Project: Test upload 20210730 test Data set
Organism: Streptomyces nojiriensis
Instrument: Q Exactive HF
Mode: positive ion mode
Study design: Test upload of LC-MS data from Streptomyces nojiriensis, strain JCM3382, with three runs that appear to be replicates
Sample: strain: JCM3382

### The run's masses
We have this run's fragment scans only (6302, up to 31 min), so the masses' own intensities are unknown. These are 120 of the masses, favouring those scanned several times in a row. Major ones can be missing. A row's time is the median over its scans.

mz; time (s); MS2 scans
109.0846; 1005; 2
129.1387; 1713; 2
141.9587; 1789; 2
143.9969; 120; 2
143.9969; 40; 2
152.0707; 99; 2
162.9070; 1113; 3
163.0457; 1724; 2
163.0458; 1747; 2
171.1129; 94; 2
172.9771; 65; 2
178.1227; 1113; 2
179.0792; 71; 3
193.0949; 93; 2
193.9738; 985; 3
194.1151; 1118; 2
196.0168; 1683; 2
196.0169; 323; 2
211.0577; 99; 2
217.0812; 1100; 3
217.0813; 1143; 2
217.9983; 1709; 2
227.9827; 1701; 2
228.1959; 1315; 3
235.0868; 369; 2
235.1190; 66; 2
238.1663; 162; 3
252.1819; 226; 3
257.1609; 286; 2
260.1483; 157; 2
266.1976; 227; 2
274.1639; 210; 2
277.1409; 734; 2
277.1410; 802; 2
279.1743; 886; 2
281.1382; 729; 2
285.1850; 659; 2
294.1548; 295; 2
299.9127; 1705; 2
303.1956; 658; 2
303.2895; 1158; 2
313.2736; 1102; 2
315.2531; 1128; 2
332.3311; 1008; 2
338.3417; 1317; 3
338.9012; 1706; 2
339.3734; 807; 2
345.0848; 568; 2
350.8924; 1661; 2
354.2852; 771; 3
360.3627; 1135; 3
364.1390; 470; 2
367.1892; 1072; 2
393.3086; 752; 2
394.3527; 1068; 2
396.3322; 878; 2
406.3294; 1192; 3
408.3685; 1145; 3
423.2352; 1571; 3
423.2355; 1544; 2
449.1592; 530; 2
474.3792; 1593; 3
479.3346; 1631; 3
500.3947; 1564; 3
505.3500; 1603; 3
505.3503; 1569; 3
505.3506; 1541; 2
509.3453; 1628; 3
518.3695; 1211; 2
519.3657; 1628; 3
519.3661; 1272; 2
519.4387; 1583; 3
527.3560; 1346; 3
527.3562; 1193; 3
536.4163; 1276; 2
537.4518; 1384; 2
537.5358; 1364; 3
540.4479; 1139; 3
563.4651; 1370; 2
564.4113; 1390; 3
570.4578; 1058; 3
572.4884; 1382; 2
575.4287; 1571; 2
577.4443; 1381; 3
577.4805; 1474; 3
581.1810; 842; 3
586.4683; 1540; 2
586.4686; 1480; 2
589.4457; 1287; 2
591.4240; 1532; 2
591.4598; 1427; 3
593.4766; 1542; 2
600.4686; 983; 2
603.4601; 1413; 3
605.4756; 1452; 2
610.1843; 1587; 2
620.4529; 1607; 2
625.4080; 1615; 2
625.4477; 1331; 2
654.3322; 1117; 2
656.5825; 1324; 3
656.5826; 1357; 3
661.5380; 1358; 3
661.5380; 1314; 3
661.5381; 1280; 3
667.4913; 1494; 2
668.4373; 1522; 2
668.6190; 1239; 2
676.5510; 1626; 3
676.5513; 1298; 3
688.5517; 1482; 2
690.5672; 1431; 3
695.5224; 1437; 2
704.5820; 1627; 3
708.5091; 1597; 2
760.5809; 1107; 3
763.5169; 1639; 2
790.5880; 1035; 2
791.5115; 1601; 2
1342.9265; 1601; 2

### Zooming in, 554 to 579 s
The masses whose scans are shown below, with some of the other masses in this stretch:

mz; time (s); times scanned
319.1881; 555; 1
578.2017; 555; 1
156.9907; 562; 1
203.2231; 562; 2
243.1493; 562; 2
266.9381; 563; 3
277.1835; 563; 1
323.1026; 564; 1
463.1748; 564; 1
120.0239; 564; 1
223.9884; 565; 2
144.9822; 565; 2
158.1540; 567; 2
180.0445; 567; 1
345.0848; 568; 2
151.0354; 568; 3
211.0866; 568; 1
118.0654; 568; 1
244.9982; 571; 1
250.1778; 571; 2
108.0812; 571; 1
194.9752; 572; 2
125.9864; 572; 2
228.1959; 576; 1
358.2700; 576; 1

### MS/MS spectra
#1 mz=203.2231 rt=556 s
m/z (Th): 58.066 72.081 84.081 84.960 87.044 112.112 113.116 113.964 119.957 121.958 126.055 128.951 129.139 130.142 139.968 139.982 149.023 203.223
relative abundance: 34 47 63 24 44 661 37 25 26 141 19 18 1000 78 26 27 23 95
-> C10H26N4, seen as [M+H]+. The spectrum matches Spermine, NCCCNCCCCNCCCN (MSI level 2). No standard was run, so an isomer is possible.
Annotated peaks:
- m/z 58.066 C3H8N+
- m/z 72.081 C4H10N+
- m/z 84.081 C5H10N+
- m/z 129.139 C7H17N2+ from *CCCCNCCCN
- m/z 203.223 C10H27N4+ precursor

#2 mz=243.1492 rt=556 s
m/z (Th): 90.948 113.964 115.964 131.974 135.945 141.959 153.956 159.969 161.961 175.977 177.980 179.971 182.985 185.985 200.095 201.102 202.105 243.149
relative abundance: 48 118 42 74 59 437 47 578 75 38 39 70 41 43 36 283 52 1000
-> Neutral losses: C3H6 to 201.102.

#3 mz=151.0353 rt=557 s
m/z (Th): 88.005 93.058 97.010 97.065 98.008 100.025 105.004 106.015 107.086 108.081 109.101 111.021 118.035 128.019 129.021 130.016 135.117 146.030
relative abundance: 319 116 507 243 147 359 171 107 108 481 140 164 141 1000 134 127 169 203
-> Neutral losses: CH3NO to 106.015.

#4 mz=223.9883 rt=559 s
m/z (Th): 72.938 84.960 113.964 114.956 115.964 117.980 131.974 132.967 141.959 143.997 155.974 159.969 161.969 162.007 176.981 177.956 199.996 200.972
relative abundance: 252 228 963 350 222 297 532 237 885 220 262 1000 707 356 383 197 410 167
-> Reads as inorganic or metal-containing ion.

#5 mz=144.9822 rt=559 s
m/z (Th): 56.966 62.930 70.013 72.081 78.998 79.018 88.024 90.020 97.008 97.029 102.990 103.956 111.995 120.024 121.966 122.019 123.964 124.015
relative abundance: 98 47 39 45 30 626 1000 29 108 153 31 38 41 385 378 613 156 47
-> Not annotated.

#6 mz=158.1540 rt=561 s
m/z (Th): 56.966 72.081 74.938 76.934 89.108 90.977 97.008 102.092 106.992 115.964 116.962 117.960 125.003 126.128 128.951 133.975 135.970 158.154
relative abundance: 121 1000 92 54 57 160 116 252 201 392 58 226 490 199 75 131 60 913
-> Ion formula C9H20NO+; adduct and structure open.

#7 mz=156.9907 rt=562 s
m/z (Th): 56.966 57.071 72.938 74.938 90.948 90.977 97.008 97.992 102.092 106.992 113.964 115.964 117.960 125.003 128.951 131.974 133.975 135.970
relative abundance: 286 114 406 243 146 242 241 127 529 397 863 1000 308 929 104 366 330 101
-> Reads as inorganic or metal-containing ion.

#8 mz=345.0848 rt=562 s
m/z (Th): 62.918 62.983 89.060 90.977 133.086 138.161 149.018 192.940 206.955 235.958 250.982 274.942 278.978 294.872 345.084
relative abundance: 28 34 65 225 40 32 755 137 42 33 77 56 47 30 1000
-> Fragments with one fitting formula: 133.086 C6H13O3+, 89.060 C4H9O2+.

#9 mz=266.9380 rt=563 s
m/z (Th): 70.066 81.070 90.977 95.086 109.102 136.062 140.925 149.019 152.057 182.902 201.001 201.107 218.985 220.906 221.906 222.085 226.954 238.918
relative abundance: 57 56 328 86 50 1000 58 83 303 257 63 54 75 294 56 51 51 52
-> No annotation.

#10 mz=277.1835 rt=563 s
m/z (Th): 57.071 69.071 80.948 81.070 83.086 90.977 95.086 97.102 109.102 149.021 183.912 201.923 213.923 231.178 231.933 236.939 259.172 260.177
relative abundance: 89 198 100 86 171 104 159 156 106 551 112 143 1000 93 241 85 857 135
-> Neutral losses: H2O to 259.172. Fragments with one fitting formula: 97.102 C7H13+, 83.086 C6H11+.

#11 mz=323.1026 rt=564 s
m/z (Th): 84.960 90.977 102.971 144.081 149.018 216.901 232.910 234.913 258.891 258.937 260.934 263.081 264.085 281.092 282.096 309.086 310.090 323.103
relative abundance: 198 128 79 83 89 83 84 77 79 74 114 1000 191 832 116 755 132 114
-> Neutral losses: C2H2O to 281.092, C2H4O2 to 263.081. Fragments with one fitting formula: 144.081 C10H10N+.

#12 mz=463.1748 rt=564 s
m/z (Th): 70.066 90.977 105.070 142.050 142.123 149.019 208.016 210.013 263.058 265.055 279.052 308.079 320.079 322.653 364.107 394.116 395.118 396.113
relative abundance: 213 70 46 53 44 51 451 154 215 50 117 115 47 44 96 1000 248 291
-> Ion C22H28ClN4O5+, likely [M+H]+ of C22H27ClN4O5; structure open. Likely class: Carboxylic acids and derivatives.
Ranked candidates for C22H27ClN4O5 [M+H]+:
- CCOC(=O)C(NC(=O)C1(C)COC(c2cn(C)c3cc(Cl)cc(O)c23)=N1)C1CCCN1 (in silico) 24%
- none of these 76%
Annotated peaks:
- m/z 70.066 C4H8N+
- m/z 105.070 C8H9+
- m/z 142.050 C6H8NO3+
- m/z 142.123 C8H16NO+
- m/z 149.019 C3H5N2O5+
- m/z 208.016 C10H7ClNO2+
- m/z 364.107 C17H19ClN3O4+
- m/z 394.116 C18H21ClN3O5+
- m/z 396.113 C21H19ClN3O3+

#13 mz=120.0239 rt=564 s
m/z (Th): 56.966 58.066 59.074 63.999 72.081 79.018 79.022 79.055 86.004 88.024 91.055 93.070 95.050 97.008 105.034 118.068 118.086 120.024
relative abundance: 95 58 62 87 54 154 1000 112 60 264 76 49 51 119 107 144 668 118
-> No confident match or formula.

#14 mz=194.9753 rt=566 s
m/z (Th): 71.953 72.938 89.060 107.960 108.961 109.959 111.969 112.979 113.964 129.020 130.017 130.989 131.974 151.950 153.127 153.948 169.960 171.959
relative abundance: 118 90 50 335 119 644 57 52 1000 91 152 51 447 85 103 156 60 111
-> Reads as inorganic or metal-containing ion.

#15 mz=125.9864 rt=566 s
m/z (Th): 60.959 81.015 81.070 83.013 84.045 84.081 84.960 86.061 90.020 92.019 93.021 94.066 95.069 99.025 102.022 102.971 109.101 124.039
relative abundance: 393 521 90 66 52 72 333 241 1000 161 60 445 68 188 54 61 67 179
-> Unassigned.

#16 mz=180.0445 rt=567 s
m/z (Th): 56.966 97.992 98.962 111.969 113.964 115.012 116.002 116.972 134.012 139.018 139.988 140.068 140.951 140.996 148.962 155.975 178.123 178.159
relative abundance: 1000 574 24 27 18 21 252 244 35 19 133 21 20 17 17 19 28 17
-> Probably not a sample metabolite as such: calcium adduct ion, CaC6H10N3O+.

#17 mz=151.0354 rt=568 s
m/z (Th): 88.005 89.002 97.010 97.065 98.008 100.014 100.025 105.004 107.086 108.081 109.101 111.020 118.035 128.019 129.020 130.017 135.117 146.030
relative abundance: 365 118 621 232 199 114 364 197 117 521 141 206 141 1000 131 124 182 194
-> No annotation.

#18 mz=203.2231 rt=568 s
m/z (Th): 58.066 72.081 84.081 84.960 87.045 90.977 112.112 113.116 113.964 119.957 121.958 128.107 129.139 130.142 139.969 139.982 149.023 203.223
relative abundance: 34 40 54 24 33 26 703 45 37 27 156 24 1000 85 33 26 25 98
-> [M+H]+ of Spermine (C10H26N4); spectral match. NCCCNCCCCNCCCN.
Annotated peaks:
- m/z 58.066 C3H8N+
- m/z 72.081 C4H10N+
- m/z 84.081 C5H10N+
- m/z 129.139 C7H17N2+ from *CCCCNCCCN
- m/z 203.223 C10H27N4+ precursor

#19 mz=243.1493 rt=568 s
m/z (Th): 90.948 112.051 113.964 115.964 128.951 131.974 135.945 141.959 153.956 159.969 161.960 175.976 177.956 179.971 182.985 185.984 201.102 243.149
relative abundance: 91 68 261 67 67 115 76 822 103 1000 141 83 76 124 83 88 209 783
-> Neutral losses: C3H6 to 201.102.

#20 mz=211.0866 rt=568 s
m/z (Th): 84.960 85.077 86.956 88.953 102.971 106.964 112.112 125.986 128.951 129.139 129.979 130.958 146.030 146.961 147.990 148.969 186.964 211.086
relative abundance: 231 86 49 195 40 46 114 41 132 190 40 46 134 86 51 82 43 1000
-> Best ion formula, uncertain: C13H11N2O+. This spectrum alone may not be enough to confirm it.

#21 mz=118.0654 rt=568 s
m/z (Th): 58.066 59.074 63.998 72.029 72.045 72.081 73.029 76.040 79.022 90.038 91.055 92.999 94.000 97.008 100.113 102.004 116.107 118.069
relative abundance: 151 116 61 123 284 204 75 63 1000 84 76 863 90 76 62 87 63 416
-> Best ion formula, uncertain: C8H8N+. This spectrum alone may not be enough to confirm it. Some main peaks are unassigned, so the spectrum may be mixed.

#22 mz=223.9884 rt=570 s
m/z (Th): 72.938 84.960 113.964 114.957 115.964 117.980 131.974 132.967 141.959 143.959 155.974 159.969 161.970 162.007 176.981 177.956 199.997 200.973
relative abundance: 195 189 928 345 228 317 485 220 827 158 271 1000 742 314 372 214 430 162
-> Reads as inorganic or metal-containing ion.

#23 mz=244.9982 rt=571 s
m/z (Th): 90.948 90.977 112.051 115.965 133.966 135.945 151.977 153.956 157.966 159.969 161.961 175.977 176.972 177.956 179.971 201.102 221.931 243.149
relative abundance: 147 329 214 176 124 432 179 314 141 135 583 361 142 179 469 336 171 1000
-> Reads as inorganic or metal-containing ion.

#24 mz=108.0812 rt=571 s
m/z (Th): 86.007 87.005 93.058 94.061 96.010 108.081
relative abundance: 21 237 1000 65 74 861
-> Tentatively N-Methylaniline, CNc1ccccc1 (C7H9N, [M+H]+). Likely class: Organonitrogen compounds.
Ranked candidates for C7H9N [M+H]+:
- N-Methylaniline, CNc1ccccc1 58%
- none of these 42%
Annotated peaks:
- m/z 93.058 C6H7N+•
- m/z 108.081 C7H10N+ precursor

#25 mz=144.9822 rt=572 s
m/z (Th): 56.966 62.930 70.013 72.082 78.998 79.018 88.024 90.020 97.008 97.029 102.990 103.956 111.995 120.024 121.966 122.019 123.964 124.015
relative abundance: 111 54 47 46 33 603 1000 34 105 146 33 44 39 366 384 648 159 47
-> Not annotated.

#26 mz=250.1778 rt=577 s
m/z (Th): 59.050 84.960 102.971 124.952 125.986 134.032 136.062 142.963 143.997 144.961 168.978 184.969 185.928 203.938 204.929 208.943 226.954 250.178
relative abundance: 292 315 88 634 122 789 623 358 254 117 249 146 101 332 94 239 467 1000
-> Best ion formula, uncertain: C13H25NNaO2+. Another ion of the same compound would help confirm this. Some main peaks are unassigned, so the spectrum may be mixed.

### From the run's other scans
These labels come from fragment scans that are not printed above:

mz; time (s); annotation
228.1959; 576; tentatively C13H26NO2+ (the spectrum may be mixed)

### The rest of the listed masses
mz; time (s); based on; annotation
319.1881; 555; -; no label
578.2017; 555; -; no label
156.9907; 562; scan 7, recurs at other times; probably an inorganic or metal-containing ion (perhaps background, or a peak's tail)
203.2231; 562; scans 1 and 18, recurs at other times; putatively Spermine, C10H26N4 [M+H]+ (perhaps background, or a peak's tail)
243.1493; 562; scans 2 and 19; no label
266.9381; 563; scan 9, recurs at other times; no label (perhaps background, or a peak's tail)
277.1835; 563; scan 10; no label
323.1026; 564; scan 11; no label
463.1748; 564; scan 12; probably C22H27ClN4O5 [M+H]+
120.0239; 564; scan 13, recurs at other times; no label (perhaps background, or a peak's tail)
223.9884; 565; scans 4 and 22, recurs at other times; probably an inorganic or metal-containing ion (perhaps background, or a peak's tail)
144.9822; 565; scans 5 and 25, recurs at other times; no label (perhaps background, or a peak's tail)
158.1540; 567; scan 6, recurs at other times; probably C9H20NO+ (perhaps background, or a peak's tail)
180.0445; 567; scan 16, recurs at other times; probably a calcium adduct ion (perhaps background, or a peak's tail)
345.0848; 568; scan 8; no label
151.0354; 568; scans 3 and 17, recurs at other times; no label (perhaps background, or a peak's tail)
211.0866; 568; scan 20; tentatively C13H11N2O+
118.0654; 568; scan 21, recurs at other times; tentatively C8H8N+ (the spectrum may be mixed) (perhaps background, or a peak's tail)
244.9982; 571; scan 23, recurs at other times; probably an inorganic or metal-containing ion (perhaps background, or a peak's tail)
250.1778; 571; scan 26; tentatively C13H25NNaO2+ (the spectrum may be mixed)
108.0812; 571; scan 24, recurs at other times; tentatively N-Methylaniline, C7H9N [M+H]+ (perhaps background, or a peak's tail)
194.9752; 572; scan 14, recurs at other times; probably an inorganic or metal-containing ion (perhaps background, or a peak's tail)
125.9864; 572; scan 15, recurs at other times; no label (perhaps background, or a peak's tail)
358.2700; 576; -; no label